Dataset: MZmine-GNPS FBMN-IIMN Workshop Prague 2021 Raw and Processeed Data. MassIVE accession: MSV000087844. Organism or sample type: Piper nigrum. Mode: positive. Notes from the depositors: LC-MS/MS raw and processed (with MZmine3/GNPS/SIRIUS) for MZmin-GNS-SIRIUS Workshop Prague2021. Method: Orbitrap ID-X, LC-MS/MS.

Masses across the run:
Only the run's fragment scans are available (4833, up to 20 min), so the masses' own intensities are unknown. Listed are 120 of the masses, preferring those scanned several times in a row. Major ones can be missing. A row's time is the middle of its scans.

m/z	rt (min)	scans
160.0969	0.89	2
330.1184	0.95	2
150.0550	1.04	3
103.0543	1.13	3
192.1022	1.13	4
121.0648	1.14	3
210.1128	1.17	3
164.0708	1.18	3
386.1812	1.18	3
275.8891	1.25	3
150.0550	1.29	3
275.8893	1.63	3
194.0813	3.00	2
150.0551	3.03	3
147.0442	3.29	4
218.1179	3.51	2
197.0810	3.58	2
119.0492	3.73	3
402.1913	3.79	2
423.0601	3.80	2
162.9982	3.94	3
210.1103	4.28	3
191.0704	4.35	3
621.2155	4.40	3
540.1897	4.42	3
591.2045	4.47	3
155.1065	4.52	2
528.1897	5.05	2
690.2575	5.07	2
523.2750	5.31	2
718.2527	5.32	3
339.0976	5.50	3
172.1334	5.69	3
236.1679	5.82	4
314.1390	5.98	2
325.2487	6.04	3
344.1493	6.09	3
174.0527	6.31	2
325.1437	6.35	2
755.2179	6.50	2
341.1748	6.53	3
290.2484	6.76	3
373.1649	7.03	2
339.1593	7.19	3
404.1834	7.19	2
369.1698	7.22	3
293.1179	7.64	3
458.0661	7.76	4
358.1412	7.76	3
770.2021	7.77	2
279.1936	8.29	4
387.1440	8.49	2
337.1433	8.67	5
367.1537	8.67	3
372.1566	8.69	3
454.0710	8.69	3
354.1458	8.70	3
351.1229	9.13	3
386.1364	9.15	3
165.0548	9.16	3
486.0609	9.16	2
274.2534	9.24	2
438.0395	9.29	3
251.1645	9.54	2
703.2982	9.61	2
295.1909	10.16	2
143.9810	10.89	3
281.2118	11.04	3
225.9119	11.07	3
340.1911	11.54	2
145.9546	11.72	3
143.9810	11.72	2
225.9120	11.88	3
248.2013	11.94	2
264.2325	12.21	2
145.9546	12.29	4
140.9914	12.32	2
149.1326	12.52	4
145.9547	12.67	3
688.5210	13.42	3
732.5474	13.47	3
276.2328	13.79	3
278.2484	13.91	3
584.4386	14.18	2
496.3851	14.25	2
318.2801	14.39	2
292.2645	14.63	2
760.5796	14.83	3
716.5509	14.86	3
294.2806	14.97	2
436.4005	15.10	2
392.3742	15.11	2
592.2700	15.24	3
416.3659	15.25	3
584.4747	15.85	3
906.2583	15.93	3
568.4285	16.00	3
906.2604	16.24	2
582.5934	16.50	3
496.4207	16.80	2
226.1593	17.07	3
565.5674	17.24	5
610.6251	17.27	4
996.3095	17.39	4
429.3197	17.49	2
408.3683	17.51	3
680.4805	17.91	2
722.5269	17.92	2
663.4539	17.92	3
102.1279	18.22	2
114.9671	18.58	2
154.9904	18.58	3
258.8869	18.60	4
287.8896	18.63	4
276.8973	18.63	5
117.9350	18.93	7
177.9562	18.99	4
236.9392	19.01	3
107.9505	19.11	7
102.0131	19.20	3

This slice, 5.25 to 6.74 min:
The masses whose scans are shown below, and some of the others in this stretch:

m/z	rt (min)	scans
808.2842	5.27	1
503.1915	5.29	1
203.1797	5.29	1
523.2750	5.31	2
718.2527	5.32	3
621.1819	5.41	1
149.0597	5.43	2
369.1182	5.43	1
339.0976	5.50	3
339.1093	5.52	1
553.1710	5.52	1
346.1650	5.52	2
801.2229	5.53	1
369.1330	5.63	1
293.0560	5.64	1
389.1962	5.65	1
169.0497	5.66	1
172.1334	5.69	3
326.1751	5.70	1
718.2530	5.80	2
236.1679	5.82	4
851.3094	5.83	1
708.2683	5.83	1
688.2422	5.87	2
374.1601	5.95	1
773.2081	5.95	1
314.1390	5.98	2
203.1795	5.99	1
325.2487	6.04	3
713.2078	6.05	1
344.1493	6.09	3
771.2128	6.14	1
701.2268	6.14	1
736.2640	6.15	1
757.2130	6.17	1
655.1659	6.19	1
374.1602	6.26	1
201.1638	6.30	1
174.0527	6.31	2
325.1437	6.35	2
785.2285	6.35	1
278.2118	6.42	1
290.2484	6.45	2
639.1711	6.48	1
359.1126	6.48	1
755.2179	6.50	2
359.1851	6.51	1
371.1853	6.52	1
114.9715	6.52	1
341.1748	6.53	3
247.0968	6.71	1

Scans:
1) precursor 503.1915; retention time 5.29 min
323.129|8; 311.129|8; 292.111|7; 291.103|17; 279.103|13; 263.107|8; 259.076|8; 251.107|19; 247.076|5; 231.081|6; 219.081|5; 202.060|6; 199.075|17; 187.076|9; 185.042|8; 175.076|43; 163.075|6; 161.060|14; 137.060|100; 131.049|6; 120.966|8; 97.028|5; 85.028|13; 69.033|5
The ion is C26H31O10+. Confidence 1.00.
Peak formulas, by exact mass: 263.107: C18H15O2+; 199.075: C13H11O2+; 187.076: C12H11O2+; 175.076: C11H11O2+; 163.075: C10H11O2+; 161.060: C10H9O2+; 137.060: C8H9O2+; 131.049: C9H7O+; 97.028: C5H5O2+; 85.028: C4H5O2+; 69.033: C4H5O+

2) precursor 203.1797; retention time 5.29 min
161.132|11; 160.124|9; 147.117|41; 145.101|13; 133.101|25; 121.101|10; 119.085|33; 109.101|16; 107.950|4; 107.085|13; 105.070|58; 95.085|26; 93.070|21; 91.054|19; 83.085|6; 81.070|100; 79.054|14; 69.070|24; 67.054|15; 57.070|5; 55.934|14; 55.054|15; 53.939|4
The ion is C15H23+. Confidence 1.00.
Peak formulas, by exact mass: 161.132: C12H17+ (loss of C3H6); 147.117: C11H15+ (loss of C4H8); 145.101: C11H13+ (loss of C4H10); 133.101: C10H13+ (loss of C5H10); 121.101: C9H13+ (loss of C6H10); 119.085: C9H11+ (loss of C6H12); 109.101: C8H13+ (loss of C7H10); 107.085: C8H11+ (loss of C7H12); 105.070: C8H9+ (loss of C7H14); 95.085: C7H11+ (loss of C8H12); 93.070: C7H9+ (loss of C8H14); 91.054: C7H7+ (loss of C8H16); 83.085: C6H11+ (loss of C9H12); 81.070: C6H9+ (loss of C9H14); 79.054: C6H7+ (loss of C9H16); 69.070: C5H9+ (loss of C10H14); 67.054: C5H7+ (loss of C10H16); 57.070: C4H9+ (loss of C11H14); 55.054: C4H7+ (loss of C11H16)

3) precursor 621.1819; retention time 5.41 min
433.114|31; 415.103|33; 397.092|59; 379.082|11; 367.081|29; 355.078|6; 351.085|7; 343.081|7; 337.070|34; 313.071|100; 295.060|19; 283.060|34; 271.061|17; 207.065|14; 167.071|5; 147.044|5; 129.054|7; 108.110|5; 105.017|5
Tentatively CC(=O)OC1C(OC2C(c3c(O)cc4oc(-c5ccc(O)cc5)cc(=O)c4c3O)OC(CO)C(O)C2O)OC(C)C(O)C1O or a related isomer (C29H32O15, [M+H]+). Confidence 0.52.
Peak formulas, by exact mass: 379.082: C21H15O7+; 367.081: C20H15O7+; 351.085: C20H15O6+; 343.081: C18H15O7+; 337.070: C19H13O6+; 313.071: C17H13O6+; 295.060: C17H11O5+; 283.060: C16H11O5+; 207.065: C11H11O4+; 167.071: C9H11O3+; 147.044: C9H7O2+; 129.054: C6H9O3+

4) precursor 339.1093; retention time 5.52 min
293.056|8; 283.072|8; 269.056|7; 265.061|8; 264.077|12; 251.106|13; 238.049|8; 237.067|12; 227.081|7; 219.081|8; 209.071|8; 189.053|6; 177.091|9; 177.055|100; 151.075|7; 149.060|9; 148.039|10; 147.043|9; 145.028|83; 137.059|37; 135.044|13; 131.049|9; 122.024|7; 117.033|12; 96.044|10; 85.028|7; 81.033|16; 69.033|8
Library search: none. No formula scored well. Mass differences fit C2H5NO2 to 264.077. Fragments with one fitting formula: 96.044 C5H6NO+, 85.028 C4H5O2+, 81.033 C5H5O+, 69.033 C4H5O+.

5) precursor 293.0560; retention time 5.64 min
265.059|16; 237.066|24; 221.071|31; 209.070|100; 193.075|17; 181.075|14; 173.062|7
Ion C16H9N2O4+, likely [M+H]+ of C16H8N2O4; structure open. Confidence 0.89.
Peak formulas, by exact mass: 265.059: C15H9N2O3+ (loss of CO); 237.066: C14H9N2O2+ (loss of C2O2); 221.071: C14H9N2O+ (loss of C2O3); 209.070: C13H9N2O+ (loss of C3O3); 193.075: C13H9N2+ (loss of C3O4)
Candidates for C16H8N2O4 [M+H]+, with the chance of each: 0.05 6-(2,3-dioxo-1H-indol-6-yl)-1H-indole-2,3-dione, O=C1Nc2cc(-c3ccc4c(c3)NC(=O)C4=O)ccc2C1=O; 0.04 2-(5,6-dioxo-1H-indol-2-yl)-1H-indole-5,6-dione, O=C1C=c2cc(-c3cc4c([nH]3)=CC(=O)C(=O)C=4)[nH]c2=CC1=O; 0.04 5-(2,3-dioxo-1H-indol-5-yl)-1H-indole-2,3-dione, O=C1Nc2ccc(-c3ccc4c(c3)C(=O)C(=O)N4)cc2C1=O; 0.87 other

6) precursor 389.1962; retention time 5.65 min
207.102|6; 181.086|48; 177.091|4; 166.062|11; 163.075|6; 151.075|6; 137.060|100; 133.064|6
Ion C22H29O6+, likely [M+H]+ of C22H28O6; structure open. Confidence 0.75.
Peak formulas, by exact mass: 207.102: C12H15O3+ (loss of C10H14O3); 181.086: C10H13O3+; 177.091: C11H13O2+; 166.062: C9H10O3+•; 163.075: C10H11O2+; 151.075: C9H11O2+; 137.060: C8H9O2+; 133.064: C9H9O+

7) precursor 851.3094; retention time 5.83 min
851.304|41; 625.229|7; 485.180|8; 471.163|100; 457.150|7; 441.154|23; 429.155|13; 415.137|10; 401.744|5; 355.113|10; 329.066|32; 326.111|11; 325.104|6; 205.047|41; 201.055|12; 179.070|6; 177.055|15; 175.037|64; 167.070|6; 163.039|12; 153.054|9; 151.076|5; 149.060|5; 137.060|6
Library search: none. No formula scored well. Fragments with one fitting formula: 167.070 C9H11O3+, 153.054 C8H9O3+, 137.060 C8H9O2+.

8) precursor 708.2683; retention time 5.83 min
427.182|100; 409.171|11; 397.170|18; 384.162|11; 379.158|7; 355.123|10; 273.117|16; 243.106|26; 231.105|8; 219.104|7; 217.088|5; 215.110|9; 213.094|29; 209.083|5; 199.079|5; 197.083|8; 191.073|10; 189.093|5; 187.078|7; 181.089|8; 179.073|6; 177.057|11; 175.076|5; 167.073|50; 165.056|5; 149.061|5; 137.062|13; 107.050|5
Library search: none. Ranked ion formulas (unconfirmed): C34H46NO13S+, score 0.45. Mass differences fit C12H20O10 to 384.162.

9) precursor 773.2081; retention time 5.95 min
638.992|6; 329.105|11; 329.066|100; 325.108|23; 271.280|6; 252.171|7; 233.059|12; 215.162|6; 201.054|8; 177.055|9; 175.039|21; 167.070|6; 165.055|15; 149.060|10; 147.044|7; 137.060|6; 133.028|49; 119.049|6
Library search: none. No formula scored well. Fragments with one fitting formula: 167.070 C9H11O3+, 137.060 C8H9O2+.

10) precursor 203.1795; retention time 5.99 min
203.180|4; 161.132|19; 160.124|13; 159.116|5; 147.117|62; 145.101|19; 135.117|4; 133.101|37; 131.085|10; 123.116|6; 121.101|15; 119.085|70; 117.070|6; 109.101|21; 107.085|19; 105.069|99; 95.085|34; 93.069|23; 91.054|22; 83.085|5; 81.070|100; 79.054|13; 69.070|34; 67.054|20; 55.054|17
The ion is C15H23+. Confidence 1.00.
Peak formulas, by exact mass: 203.180: C15H23+ (precursor); 161.132: C12H17+ (loss of C3H6); 160.124: C12H16+•; 159.116: C12H15+ (loss of C3H8); 147.117: C11H15+ (loss of C4H8); 145.101: C11H13+ (loss of C4H10); 135.117: C10H15+ (loss of C5H8); 133.101: C10H13+ (loss of C5H10); 131.085: C10H11+ (loss of C5H12); 123.116: C9H15+ (loss of C6H8); 121.101: C9H13+ (loss of C6H10); 119.085: C9H11+ (loss of C6H12); 117.070: C9H9+ (loss of C6H14); 109.101: C8H13+ (loss of C7H10); 107.085: C8H11+ (loss of C7H12); 105.069: C8H9+ (loss of C7H14); 95.085: C7H11+ (loss of C8H12); 93.069: C7H9+ (loss of C8H14); 91.054: C7H7+ (loss of C8H16); 83.085: C6H11+ (loss of C9H12); 81.070: C6H9+ (loss of C9H14); 79.054: C6H7+ (loss of C9H16); 69.070: C5H9+ (loss of C10H14); 67.054: C5H7+ (loss of C10H16); 55.054: C4H7+ (loss of C11H16)

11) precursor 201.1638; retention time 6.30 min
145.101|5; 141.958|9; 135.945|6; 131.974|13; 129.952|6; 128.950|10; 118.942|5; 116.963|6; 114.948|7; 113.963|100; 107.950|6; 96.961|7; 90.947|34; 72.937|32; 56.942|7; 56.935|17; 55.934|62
Tentative composition C15H21+. Much of the strong signal is not assigned to this ion.

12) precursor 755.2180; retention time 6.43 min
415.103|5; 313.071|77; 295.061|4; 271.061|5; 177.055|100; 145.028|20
Ion C37H39O17+, likely [M+H]+ of C37H38O17; structure open. Confidence 0.99.
Peak formulas, by exact mass: 415.103: C21H19O9+; 313.071: C17H13O6+; 177.055: C10H9O3+; 145.028: C9H5O2+
Candidates for C37H38O17 [M+H]+, with the chance of each: 0.09 COc1cc(C=CC(=O)OCC2OC(c3c(O)cc4oc(-c5ccc(O)cc5)cc(=O)c4c3O)C(OC3OC(C)C(O)C(O)C3O)C(O)C2O)ccc1O (in silico); 0.06 COc1cc(C=CC(=O)OCC2OC(c3c(O)cc(O)c4c(=O)cc(-c5ccc(O)cc5)oc34)C(OC3OC(C)C(O)C(O)C3O)C(O)C2O)ccc1O (in silico); 0.85 other

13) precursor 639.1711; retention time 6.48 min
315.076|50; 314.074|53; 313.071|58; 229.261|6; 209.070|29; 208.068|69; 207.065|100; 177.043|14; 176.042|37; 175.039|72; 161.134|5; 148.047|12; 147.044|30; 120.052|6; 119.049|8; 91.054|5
The ion is C32H31O14+. A better scan would help confirm this.

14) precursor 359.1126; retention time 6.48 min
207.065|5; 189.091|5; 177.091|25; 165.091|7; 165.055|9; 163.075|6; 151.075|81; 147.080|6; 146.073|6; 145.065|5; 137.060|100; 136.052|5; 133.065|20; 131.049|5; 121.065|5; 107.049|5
Tentative composition C19H19O7+. Confidence 0.70.
Peak formulas, by exact mass: 207.065: C11H11O4+ (loss of C8H8O3); 189.091: C12H13O2+ (loss of C7H6O5); 177.091: C11H13O2+ (loss of C8H6O5); 165.091: C10H13O2+ (loss of C9H6O5); 165.055: C9H9O3+ (loss of C10H10O4); 163.075: C10H11O2+ (loss of C9H8O5); 151.075: C9H11O2+; 147.080: C10H11O+; 145.065: C10H9O+; 137.060: C8H9O2+; 133.065: C9H9O+; 131.049: C9H7O+; 121.065: C8H9O+; 107.049: C7H7O+

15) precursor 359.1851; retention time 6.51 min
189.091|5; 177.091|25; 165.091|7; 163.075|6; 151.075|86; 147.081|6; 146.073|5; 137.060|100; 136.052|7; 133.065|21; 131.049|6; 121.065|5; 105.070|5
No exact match. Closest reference: Secoisolariciresinol, COc1cc(CC(CO)C(CO)Cc2ccc(O)c(OC)c2)ccc1O ([M+H-H2O]+ 345.1697), shifted by +14.0157 (+CH2). That gives C21H27O5+. Probably one more CH2 (methylated form or homolog); the site is not known. The scaffold is a hypothesis.
Peak formulas, by exact mass: 189.091: C12H13O2+ (loss of C9H14O3); 177.091: C11H13O2+ (loss of C10H14O3); 165.091: C10H13O2+ (loss of C11H14O3); 163.075: C10H11O2+ (loss of C11H16O3); 151.075: C9H11O2+; 147.081: C10H11O+; 137.060: C8H9O2+; 133.065: C9H9O+; 131.049: C9H7O+; 121.065: C8H9O+; 105.070: C8H9+

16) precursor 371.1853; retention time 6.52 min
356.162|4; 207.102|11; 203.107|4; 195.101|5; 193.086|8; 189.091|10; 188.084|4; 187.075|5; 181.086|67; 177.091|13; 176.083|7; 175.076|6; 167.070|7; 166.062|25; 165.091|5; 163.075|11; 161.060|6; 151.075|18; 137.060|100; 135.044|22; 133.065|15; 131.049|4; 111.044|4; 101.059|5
The ion is C22H27O5+. Confidence 1.00.
Peak formulas, by exact mass: 207.102: C12H15O3+ (loss of C10H12O2); 203.107: C13H15O2+ (loss of C9H12O3); 195.101: C11H15O3+ (loss of C11H12O2); 193.086: C11H13O3+ (loss of C11H14O2); 189.091: C12H13O2+ (loss of C10H14O3); 187.075: C12H11O2+ (loss of C10H16O3); 181.086: C10H13O3+ (loss of C12H14O2); 177.091: C11H13O2+ (loss of C11H14O3); 175.076: C11H11O2+ (loss of C11H16O3); 167.070: C9H11O3+; 166.062: C9H10O3+•; 165.091: C10H13O2+; 163.075: C10H11O2+; 161.060: C10H9O2+; 151.075: C9H11O2+; 137.060: C8H9O2+; 135.044: C8H7O2+; 133.065: C9H9O+; 131.049: C9H7O+; 111.044: C6H7O2+; 101.059: C5H9O2+

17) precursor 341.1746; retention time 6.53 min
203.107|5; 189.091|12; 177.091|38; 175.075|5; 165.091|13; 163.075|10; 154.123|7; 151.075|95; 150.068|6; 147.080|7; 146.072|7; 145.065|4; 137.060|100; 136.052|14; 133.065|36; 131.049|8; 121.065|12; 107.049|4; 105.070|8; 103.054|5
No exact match. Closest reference: Secoisolariciresinol, COc1cc(CC(CO)C(CO)Cc2ccc(O)c(OC)c2)ccc1O ([M+H-2H2O]+ 327.1591), shifted by +14.0157 (+CH2). That gives C21H25O4+. The formula is firmer than the structure.
Peak formulas, by exact mass: 203.107: C13H15O2+ (loss of C8H10O2); 189.091: C12H13O2+ (loss of C9H12O2); 177.091: C11H13O2+ (loss of C10H12O2); 175.075: C11H11O2+ (loss of C10H14O2); 165.091: C10H13O2+ (loss of C11H12O2); 163.075: C10H11O2+ (loss of C11H14O2); 151.075: C9H11O2+ (loss of C12H14O2); 147.080: C10H11O+ (loss of C11H14O3); 145.065: C10H9O+ (loss of C11H16O3); 137.060: C8H9O2+; 136.052: C8H8O2+•; 133.065: C9H9O+; 131.049: C9H7O+; 121.065: C8H9O+; 107.049: C7H7O+; 105.070: C8H9+; 103.054: C8H7+

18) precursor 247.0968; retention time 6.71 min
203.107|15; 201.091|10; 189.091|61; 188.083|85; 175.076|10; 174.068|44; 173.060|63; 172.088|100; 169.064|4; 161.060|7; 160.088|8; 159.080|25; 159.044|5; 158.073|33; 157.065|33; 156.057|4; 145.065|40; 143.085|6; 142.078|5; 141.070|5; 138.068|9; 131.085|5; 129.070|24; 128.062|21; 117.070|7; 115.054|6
The ion is C14H15O4+. Confidence 1.00.
Peak formulas, by exact mass: 203.107: C13H15O2+ (loss of CO2); 201.091: C13H13O2+ (loss of CH2O2); 189.091: C12H13O2+ (loss of C2H2O2); 188.083: C12H12O2+•; 175.076: C11H11O2+ (loss of C3H4O2); 174.068: C11H10O2+•; 173.060: C11H9O2+ (loss of C3H6O2); 172.088: C12H12O+•; 169.064: C12H9O+ (loss of C2H6O3); 161.060: C10H9O2+ (loss of C4H6O2); 159.080: C11H11O+ (loss of C3H4O3); 159.044: C10H7O2+ (loss of C4H8O2); 158.073: C11H10O+•; 157.065: C11H9O+ (loss of C3H6O3); 145.065: C10H9O+ (loss of C4H6O3); 143.085: C11H11+ (loss of C3H4O4); 141.070: C11H9+ (loss of C3H6O4); 131.085: C10H11+ (loss of C4H4O4); 129.070: C10H9+ (loss of C4H6O4); 128.062: C10H8+•; 117.070: C9H9+ (loss of C5H6O4); 115.054: C9H7+ (loss of C5H8O4)

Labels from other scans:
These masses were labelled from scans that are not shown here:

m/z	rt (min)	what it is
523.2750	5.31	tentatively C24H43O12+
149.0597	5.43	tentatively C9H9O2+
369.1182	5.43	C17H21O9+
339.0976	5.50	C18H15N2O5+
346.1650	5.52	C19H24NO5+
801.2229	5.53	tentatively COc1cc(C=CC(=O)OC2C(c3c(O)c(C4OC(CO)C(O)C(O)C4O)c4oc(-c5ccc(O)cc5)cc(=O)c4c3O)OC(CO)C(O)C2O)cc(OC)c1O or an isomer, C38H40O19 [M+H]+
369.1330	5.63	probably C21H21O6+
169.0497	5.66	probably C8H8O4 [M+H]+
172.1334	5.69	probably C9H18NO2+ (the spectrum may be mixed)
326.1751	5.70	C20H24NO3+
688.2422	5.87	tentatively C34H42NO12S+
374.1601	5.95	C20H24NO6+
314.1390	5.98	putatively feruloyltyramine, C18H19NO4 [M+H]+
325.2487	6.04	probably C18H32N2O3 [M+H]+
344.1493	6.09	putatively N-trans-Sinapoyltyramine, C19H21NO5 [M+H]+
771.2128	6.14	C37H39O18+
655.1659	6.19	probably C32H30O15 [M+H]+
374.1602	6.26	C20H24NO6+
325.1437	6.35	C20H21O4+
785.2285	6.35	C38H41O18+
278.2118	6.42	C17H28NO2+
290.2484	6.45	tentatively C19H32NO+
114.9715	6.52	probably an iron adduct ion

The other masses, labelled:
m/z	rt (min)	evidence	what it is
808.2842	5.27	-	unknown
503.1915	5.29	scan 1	C26H31O10+
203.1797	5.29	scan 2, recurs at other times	C15H23+ (perhaps background, or a peak's tail)
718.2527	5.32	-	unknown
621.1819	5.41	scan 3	tentatively CC(=O)OC1C(OC2C(c3c(O)cc4oc(-c5ccc(O)cc5)cc(=O)c4c3O)OC(CO)C(O)C2O)OC(C)C(O)C1O or an isomer, C29H32O15 [M+H]+
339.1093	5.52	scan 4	unknown
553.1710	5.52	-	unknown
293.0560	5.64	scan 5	probably C16H8N2O4 [M+H]+
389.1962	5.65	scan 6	probably C22H28O6 [M+H]+
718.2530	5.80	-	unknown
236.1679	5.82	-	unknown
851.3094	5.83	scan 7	unknown
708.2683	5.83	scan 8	unknown
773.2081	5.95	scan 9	unknown
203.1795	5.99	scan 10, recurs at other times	C15H23+ (perhaps background, or a peak's tail)
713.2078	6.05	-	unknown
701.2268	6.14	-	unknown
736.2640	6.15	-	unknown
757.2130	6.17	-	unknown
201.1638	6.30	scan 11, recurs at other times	tentatively C15H21+ (the spectrum may be mixed) (perhaps background, or a peak's tail)
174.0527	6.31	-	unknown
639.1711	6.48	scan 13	probably C32H31O14+
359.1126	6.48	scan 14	tentatively C19H19O7+
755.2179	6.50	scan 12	probably C37H38O17 [M+H]+
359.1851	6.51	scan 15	C21H27O5+
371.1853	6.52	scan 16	C22H27O5+
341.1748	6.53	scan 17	C21H25O4+
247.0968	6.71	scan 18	C14H15O4+